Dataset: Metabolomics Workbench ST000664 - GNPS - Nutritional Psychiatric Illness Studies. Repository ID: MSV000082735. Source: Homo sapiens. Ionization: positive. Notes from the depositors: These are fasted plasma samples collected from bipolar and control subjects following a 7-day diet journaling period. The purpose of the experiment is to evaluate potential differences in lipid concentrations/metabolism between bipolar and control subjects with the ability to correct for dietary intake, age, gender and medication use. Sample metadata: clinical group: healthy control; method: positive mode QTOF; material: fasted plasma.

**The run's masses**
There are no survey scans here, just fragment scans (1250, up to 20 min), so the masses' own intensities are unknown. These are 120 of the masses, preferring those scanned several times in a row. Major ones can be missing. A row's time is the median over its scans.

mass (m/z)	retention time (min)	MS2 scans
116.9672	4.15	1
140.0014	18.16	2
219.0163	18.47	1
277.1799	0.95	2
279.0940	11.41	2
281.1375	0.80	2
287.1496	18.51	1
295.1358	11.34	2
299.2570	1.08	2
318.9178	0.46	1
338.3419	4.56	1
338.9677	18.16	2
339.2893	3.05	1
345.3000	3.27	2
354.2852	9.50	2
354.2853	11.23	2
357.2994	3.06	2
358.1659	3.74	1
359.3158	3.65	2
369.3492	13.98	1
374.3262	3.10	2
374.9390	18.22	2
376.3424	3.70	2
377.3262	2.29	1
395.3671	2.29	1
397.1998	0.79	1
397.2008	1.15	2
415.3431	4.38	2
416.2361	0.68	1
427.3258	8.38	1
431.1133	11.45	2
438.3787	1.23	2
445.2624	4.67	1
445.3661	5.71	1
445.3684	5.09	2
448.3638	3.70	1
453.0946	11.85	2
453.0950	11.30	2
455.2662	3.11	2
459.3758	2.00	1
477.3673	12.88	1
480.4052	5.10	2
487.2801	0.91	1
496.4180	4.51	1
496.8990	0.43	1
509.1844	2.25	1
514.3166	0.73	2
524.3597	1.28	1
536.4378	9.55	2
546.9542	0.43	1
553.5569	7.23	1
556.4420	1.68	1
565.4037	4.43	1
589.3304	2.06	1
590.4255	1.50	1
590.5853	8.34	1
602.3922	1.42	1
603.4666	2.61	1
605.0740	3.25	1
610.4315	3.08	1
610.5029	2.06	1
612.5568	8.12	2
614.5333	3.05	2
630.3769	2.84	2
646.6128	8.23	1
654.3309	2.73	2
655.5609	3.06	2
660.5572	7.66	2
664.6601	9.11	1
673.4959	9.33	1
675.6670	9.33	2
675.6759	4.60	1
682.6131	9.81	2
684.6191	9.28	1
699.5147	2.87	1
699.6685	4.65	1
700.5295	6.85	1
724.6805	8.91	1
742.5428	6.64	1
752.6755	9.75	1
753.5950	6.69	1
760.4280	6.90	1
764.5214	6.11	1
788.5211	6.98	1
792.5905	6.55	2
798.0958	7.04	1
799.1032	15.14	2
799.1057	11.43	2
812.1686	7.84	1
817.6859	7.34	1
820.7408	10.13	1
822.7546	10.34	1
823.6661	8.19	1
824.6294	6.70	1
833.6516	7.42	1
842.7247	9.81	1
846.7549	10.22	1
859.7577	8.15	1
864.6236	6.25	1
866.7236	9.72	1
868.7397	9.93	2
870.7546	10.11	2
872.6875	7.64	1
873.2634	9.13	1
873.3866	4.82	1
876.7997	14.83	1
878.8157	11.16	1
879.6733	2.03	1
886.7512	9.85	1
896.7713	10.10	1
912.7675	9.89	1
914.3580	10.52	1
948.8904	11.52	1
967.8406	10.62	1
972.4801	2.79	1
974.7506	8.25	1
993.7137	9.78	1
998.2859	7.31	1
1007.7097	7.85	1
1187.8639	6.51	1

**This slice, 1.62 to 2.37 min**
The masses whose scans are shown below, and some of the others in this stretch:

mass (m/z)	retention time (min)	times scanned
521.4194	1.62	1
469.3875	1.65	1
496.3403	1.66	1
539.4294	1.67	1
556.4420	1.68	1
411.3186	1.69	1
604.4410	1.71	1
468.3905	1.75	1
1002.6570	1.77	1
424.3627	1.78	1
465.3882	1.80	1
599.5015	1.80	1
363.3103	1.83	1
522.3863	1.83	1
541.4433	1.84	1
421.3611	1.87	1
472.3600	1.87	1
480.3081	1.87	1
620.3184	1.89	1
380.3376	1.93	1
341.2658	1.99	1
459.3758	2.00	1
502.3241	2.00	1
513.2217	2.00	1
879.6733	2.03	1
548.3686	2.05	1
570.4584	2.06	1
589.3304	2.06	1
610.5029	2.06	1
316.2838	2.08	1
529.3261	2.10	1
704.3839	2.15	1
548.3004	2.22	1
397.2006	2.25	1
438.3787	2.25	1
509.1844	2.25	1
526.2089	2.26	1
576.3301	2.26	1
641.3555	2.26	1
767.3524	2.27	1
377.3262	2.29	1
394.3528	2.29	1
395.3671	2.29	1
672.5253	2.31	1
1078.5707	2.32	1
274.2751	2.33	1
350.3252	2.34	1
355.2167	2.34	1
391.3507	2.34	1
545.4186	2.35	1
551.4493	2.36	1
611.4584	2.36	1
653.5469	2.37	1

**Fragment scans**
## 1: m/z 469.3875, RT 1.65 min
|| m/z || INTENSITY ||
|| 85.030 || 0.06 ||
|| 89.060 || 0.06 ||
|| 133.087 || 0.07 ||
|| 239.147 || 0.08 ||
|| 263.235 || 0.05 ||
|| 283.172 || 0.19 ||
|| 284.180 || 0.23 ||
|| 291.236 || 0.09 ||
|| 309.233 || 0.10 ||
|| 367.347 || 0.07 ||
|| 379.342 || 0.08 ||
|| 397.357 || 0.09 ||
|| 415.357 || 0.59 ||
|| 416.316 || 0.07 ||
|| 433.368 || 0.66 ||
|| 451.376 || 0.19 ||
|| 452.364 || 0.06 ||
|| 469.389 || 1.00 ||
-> Likely formula C28H52O5 ([M+H]+, ion C28H53O5+). This scan alone may not settle the call.
Peak assignments:
469.389: precursor
451.376: C28H51O4+
433.368: C28H49O3+
415.357: C28H47O2+

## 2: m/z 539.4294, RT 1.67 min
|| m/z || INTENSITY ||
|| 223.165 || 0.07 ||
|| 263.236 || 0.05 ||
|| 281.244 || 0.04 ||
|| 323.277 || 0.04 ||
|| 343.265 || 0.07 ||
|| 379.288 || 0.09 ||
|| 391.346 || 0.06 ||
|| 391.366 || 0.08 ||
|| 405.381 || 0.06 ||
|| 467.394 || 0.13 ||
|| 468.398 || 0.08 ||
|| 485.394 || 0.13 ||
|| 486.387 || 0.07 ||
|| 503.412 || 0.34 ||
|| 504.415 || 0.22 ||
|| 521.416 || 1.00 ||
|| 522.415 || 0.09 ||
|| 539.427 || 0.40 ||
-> Best ion formula, uncertain: C32H59O6+. This scan alone may not settle the call.

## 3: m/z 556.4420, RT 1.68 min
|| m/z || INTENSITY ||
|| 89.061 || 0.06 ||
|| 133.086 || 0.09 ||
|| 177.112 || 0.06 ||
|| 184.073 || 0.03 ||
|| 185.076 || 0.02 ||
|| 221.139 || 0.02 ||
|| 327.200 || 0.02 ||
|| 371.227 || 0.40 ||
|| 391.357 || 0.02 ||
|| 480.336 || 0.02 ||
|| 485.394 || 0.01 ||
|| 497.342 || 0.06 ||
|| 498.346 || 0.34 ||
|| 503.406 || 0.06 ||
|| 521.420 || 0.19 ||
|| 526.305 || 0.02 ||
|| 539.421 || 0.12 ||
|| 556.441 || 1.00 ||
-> Tentatively Octaethylene glycol monododecyl ether, CCCCCCCCCCCCOCCOCCOCCOCCOCCOCCOCCOCCO or a related isomer (C28H58O9, [M+NH4]+).

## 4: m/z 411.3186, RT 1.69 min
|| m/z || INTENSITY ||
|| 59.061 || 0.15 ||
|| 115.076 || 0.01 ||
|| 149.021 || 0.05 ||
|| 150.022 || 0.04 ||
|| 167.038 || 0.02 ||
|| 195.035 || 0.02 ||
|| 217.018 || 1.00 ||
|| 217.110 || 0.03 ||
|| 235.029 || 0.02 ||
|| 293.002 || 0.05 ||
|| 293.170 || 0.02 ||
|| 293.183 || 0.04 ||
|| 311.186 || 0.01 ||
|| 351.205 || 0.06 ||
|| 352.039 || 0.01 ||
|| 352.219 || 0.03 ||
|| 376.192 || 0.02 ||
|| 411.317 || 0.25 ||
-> Best ion formula, uncertain: C23H43N2O4+. This ion alone may not settle the call.

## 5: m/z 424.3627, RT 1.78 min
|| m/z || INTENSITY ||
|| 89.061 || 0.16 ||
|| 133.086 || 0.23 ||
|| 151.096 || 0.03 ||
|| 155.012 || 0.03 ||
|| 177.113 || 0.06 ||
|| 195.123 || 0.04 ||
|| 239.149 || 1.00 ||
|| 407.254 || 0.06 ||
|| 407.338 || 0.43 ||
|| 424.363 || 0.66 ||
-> [M+NH4]+ of C22H46O6; probably Laureth-5, CCCCCCCCCCCCOCCOCCOCCOCCOCCO or a near isomer. Class: Organooxygen compounds.
Peak assignments:
424.363: precursor
407.338: C22H47O6+
239.149: C10H23O6+

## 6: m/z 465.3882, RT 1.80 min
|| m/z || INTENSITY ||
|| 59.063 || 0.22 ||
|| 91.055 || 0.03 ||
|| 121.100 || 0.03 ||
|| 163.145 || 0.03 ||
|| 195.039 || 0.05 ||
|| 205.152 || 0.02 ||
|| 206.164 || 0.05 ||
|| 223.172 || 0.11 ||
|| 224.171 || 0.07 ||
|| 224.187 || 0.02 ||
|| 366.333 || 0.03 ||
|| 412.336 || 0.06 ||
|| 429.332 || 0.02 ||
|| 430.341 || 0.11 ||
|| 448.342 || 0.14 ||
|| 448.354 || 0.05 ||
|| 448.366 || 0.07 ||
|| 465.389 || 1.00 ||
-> Best ion formula, uncertain: C24H53N2O6+. This ion alone may not settle the call.

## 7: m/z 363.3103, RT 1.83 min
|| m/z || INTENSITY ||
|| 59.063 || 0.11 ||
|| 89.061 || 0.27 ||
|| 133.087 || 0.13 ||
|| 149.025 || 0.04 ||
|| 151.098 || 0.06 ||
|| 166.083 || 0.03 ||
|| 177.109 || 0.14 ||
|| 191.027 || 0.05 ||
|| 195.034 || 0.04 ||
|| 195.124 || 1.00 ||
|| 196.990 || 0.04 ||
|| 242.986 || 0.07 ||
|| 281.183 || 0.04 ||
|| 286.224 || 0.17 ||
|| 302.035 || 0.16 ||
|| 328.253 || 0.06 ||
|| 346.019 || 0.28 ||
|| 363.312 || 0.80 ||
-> The ion is C20H43O5+. This scan alone may not settle the call.

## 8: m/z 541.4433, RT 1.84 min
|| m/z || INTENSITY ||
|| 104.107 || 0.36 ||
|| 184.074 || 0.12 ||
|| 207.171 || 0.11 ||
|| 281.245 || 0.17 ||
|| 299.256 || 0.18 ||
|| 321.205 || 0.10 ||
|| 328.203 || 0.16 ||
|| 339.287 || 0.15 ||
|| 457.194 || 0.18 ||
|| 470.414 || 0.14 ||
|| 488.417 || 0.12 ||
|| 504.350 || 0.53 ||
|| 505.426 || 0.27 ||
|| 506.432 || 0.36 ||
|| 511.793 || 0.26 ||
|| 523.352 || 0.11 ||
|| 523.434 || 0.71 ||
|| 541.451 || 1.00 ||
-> Best ion formula, uncertain: C32H61O6+. This scan alone may not settle the call.

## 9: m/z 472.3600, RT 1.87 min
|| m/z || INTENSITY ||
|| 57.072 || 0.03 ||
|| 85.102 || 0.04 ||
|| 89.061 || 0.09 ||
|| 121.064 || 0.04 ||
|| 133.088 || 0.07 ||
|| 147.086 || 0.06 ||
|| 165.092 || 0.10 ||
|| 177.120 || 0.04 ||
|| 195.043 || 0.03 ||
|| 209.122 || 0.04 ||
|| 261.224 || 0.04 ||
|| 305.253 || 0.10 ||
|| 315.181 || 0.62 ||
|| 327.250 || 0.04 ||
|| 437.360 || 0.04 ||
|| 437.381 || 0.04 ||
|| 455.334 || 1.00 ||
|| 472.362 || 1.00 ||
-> Best ion formula, uncertain: C26H50NO6+. This scan alone may not settle the call.
Peak assignments:
472.362: precursor
455.334: C26H47O6+
315.181: C16H27O6+
165.092: C10H13O2+
85.102: C6H13+

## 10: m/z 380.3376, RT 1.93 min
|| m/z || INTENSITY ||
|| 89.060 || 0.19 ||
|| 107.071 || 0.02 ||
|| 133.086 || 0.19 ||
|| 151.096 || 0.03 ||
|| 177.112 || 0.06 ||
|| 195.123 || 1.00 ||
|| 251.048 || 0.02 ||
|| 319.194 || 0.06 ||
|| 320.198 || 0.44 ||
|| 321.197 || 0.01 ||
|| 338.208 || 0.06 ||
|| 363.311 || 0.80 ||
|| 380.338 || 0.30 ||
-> [M+NH4]+ of C20H42O5; probably 3,6,9,12-Tetraoxatetracosan-1-ol, CCCCCCCCCCCCOCCOCCOCCOCCO or a near isomer. Class: Organooxygen compounds.
Peak assignments:
380.338: precursor
363.311: C20H43O5+
195.123: C8H19O5+

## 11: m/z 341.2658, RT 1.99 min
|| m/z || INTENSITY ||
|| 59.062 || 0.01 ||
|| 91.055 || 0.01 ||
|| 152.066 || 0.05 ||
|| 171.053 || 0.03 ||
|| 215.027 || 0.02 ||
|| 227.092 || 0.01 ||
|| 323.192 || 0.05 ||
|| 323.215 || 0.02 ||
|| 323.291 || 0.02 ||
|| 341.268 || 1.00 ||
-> Best ion formula, uncertain: C18H38NaO4+. This ion alone may not settle the call.

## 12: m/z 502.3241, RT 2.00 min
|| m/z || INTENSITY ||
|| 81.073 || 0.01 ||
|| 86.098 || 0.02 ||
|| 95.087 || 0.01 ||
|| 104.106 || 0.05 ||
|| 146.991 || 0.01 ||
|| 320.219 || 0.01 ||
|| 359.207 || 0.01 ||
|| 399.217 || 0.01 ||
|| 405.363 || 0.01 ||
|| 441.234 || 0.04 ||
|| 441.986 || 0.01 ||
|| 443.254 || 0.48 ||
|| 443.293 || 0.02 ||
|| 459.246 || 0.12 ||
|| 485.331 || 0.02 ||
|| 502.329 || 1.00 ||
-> Likely the lipid LPC O-16:1 (C24H50NO6P, [M+Na]+).
Peak assignments:
502.329: precursor
443.293: C24H44O5P+
443.254: C21H41NaO6P+

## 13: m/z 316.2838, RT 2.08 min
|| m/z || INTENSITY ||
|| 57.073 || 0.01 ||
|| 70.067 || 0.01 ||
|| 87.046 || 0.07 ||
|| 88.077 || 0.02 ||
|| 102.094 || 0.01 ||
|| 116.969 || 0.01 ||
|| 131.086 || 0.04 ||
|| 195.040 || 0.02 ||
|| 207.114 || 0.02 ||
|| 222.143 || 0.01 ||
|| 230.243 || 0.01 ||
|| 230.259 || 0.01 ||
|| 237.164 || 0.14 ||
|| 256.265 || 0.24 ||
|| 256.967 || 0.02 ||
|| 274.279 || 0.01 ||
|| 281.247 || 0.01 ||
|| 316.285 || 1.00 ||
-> Best ion formula, uncertain: C18H38NO3+. This scan alone may not settle the call.
Chance of each structure for C18H37NO3 [M+H]+:
2-[dodecyl(2-hydroxyethyl)amino]ethyl acetate, CCCCCCCCCCCCN(CCO)CCOC(C)=O, p=0.21
not listed, p=0.79
Peak assignments:
316.285: precursor
281.247: C18H33O2+
256.265: C16H34NO+
131.086: C10H11+

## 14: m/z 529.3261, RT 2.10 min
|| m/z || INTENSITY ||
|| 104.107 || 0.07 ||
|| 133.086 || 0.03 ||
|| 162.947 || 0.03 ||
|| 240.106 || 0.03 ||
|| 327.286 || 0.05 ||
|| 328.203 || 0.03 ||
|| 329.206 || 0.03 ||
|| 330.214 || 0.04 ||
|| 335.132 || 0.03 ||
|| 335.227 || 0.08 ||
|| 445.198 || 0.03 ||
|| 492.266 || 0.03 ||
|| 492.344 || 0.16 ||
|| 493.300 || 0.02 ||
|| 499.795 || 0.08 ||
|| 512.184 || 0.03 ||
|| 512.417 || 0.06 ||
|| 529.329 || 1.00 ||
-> Small ions: 104.107 C5H14NO+. No formula scored well. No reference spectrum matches.

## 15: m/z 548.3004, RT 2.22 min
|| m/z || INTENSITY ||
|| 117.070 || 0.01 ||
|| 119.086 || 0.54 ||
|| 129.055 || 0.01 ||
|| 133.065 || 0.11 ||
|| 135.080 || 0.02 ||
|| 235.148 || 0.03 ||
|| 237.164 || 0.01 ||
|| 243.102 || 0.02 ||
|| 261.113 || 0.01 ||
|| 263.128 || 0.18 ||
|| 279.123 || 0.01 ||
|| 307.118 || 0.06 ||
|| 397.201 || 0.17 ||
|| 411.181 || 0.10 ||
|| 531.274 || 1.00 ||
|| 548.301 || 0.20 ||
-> Likely formula C33H38O6 ([M+NH4]+, ion C33H42NO6+).
Peak assignments:
548.301: precursor
531.274: C33H39O6+
411.181: C24H27O6+
397.201: C24H29O5+
307.118: C16H19O6+
263.128: C15H19O4+
133.065: C9H9O+
119.086: C9H11+

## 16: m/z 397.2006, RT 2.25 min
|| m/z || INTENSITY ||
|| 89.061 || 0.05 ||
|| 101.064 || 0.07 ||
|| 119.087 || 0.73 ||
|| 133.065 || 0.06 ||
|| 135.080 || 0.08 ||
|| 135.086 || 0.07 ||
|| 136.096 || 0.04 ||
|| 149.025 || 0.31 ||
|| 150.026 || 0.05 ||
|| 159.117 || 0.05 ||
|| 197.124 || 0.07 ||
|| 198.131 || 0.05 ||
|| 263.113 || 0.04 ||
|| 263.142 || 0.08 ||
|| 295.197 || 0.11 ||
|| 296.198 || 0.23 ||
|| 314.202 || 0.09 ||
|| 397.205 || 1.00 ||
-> Small ions: 159.117 C12H15+, 89.061 C4H9O2+. No formula scored well. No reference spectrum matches.

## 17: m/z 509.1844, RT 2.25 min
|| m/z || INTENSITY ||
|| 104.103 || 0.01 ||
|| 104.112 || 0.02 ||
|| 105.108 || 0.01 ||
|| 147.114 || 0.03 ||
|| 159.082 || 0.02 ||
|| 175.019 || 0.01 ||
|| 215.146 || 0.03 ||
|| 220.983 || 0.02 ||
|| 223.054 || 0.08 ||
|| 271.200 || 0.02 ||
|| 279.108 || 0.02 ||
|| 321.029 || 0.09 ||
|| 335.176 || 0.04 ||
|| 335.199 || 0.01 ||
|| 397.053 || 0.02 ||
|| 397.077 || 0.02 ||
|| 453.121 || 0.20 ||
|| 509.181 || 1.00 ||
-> Precursor loses C4H8 to 453.121. No formula scored well. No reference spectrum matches.

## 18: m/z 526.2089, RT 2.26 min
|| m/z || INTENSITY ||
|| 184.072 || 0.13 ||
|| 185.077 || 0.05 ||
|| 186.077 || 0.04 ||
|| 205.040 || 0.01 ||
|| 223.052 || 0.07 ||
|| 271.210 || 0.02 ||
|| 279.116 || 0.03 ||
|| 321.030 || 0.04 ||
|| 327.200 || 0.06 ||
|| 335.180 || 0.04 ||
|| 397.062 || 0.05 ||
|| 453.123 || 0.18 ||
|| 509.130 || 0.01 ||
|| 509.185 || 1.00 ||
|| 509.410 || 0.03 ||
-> Precursor loses NH3 to 509.185. No formula scored well. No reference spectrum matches.

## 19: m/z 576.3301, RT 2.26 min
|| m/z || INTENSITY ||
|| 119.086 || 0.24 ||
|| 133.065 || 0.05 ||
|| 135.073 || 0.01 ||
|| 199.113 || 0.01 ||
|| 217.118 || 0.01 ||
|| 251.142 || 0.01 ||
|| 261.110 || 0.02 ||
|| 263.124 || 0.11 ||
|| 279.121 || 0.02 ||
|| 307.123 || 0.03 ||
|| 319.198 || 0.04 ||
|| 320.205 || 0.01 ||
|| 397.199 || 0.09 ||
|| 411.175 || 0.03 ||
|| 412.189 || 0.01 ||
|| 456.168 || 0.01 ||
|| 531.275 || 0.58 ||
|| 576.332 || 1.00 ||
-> Precursor loses C2H7N to 531.275. Small ions: 119.086 C9H11+. No formula scored well. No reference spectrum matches.

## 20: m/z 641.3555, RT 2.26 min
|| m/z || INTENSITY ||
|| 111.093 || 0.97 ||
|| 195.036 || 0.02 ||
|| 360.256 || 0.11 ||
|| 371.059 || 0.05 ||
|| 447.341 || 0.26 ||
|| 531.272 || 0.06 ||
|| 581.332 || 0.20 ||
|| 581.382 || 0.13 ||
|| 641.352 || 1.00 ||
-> Precursor loses C2H4O2 to 581.332. Small ions: 111.093 C6H11N2+. No formula scored well. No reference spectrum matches.

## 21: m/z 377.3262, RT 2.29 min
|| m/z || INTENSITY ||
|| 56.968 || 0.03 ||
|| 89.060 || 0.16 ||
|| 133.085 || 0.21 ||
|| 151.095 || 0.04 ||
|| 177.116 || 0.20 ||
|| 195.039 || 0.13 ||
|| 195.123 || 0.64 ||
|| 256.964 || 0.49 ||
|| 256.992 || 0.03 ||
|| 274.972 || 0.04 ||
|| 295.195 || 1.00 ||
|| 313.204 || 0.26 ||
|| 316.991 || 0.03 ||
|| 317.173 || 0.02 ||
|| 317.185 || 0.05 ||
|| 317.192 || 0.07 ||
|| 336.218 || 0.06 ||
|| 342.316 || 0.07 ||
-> Best ion formula, uncertain: C21H45O5+. This scan alone may not settle the call.

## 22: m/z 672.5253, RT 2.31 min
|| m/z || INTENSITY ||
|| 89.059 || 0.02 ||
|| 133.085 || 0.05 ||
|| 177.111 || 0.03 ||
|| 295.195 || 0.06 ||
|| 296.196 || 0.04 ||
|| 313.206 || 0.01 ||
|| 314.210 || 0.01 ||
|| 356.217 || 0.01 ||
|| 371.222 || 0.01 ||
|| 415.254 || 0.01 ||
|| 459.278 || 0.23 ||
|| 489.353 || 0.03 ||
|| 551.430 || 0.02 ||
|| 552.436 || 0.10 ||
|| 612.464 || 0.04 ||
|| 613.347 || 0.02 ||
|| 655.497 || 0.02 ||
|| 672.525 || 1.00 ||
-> Best ion formula, uncertain: C34H74NO11+. Class: Organooxygen compounds.
Peak assignments:
672.525: precursor
655.497: C34H71O11+
552.436: C33H60O6+•
459.278: C20H43O11+
415.254: C18H39O10+
295.195: C20H25NO+•
177.111: C8H17O4+
133.085: C6H13O3+
89.059: C4H9O2+

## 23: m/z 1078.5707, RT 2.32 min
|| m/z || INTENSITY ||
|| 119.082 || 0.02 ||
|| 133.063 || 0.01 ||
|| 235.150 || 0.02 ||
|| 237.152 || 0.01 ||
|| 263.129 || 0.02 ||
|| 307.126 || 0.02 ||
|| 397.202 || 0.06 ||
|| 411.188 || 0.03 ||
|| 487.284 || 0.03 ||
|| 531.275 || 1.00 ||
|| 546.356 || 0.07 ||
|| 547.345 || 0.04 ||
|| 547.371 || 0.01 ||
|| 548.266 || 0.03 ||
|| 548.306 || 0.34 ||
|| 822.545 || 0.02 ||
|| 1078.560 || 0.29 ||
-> Best ion formula, uncertain: C66H80NO12+. This ion alone may not settle the call. Much of the strong signal is not assigned to this ion.

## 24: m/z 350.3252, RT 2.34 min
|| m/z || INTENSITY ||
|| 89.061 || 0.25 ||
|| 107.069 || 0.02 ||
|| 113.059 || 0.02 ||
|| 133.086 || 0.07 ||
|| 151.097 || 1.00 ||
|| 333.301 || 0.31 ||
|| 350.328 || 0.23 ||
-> Tentatively 2-[2-(2-tridecoxyethoxy)ethoxy]ethanol, CCCCCCCCCCCCCOCCOCCOCCO or a related isomer (C19H40O4, [M+NH4]+).
Peak assignments:
350.328: precursor
333.301: C19H41O4+
151.097: C6H15O4+

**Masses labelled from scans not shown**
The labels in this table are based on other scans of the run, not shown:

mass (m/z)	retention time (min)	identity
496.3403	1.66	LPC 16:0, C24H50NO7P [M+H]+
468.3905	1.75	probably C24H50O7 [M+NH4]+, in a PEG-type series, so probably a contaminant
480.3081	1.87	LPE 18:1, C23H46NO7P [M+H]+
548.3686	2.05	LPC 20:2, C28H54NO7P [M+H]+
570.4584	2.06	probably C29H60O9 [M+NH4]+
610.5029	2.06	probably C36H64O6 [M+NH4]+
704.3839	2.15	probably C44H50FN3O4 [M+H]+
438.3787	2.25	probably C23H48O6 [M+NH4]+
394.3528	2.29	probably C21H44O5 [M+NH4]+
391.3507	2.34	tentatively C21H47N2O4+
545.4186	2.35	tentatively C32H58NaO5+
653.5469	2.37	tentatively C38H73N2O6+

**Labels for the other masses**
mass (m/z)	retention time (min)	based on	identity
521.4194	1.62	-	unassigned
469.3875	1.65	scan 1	probably C28H52O5 [M+H]+
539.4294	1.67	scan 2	tentatively C32H59O6+
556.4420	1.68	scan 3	tentatively Octaethylene glycol monododecyl ether or an isomer, C28H58O9 [M+NH4]+, usually a lab contaminant
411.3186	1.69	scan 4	tentatively C23H43N2O4+
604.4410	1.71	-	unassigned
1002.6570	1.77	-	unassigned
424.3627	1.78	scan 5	likely Laureth-5 or an isomer, C22H46O6 [M+NH4]+, usually a lab contaminant
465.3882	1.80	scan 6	tentatively C24H53N2O6+
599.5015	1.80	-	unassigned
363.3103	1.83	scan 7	probably C20H43O5+
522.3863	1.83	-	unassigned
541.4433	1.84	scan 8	tentatively C32H61O6+
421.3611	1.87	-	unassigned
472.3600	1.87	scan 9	tentatively C26H50NO6+
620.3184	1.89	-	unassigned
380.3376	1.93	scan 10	likely 3,6,9,12-Tetraoxatetracosan-1-ol or an isomer, C20H42O5 [M+NH4]+, usually a lab contaminant
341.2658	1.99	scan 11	tentatively C18H38NaO4+
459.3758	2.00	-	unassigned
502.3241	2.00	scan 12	likely LPC O-16:1, C24H50NO6P [M+Na]+
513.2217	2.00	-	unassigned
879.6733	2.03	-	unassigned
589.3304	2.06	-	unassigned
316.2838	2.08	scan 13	tentatively C18H38NO3+
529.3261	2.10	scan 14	unassigned
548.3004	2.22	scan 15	probably C33H38O6 [M+NH4]+
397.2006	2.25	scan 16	unassigned
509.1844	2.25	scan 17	unassigned
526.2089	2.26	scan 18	unassigned
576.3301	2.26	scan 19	unassigned
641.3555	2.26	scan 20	unassigned
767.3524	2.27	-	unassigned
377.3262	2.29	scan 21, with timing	probably [M+H]+ of the molecule that gives 394.3528 (C21H44O5)
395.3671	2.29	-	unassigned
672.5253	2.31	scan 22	tentatively C34H74NO11+
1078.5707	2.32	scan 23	tentatively C66H80NO12+ (the spectrum may be mixed)
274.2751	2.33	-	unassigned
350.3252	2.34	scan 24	tentatively 2-[2-(2-tridecoxyethoxy)ethoxy]ethanol or an isomer, C19H40O4 [M+NH4]+, usually a lab contaminant
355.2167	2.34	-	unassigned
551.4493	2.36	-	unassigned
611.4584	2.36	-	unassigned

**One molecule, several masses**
- At 2.29 min, 2 masses probably come from one molecule, C21H44O5: 394.3528 [M+NH4]+ and 377.3262 [M+H]+.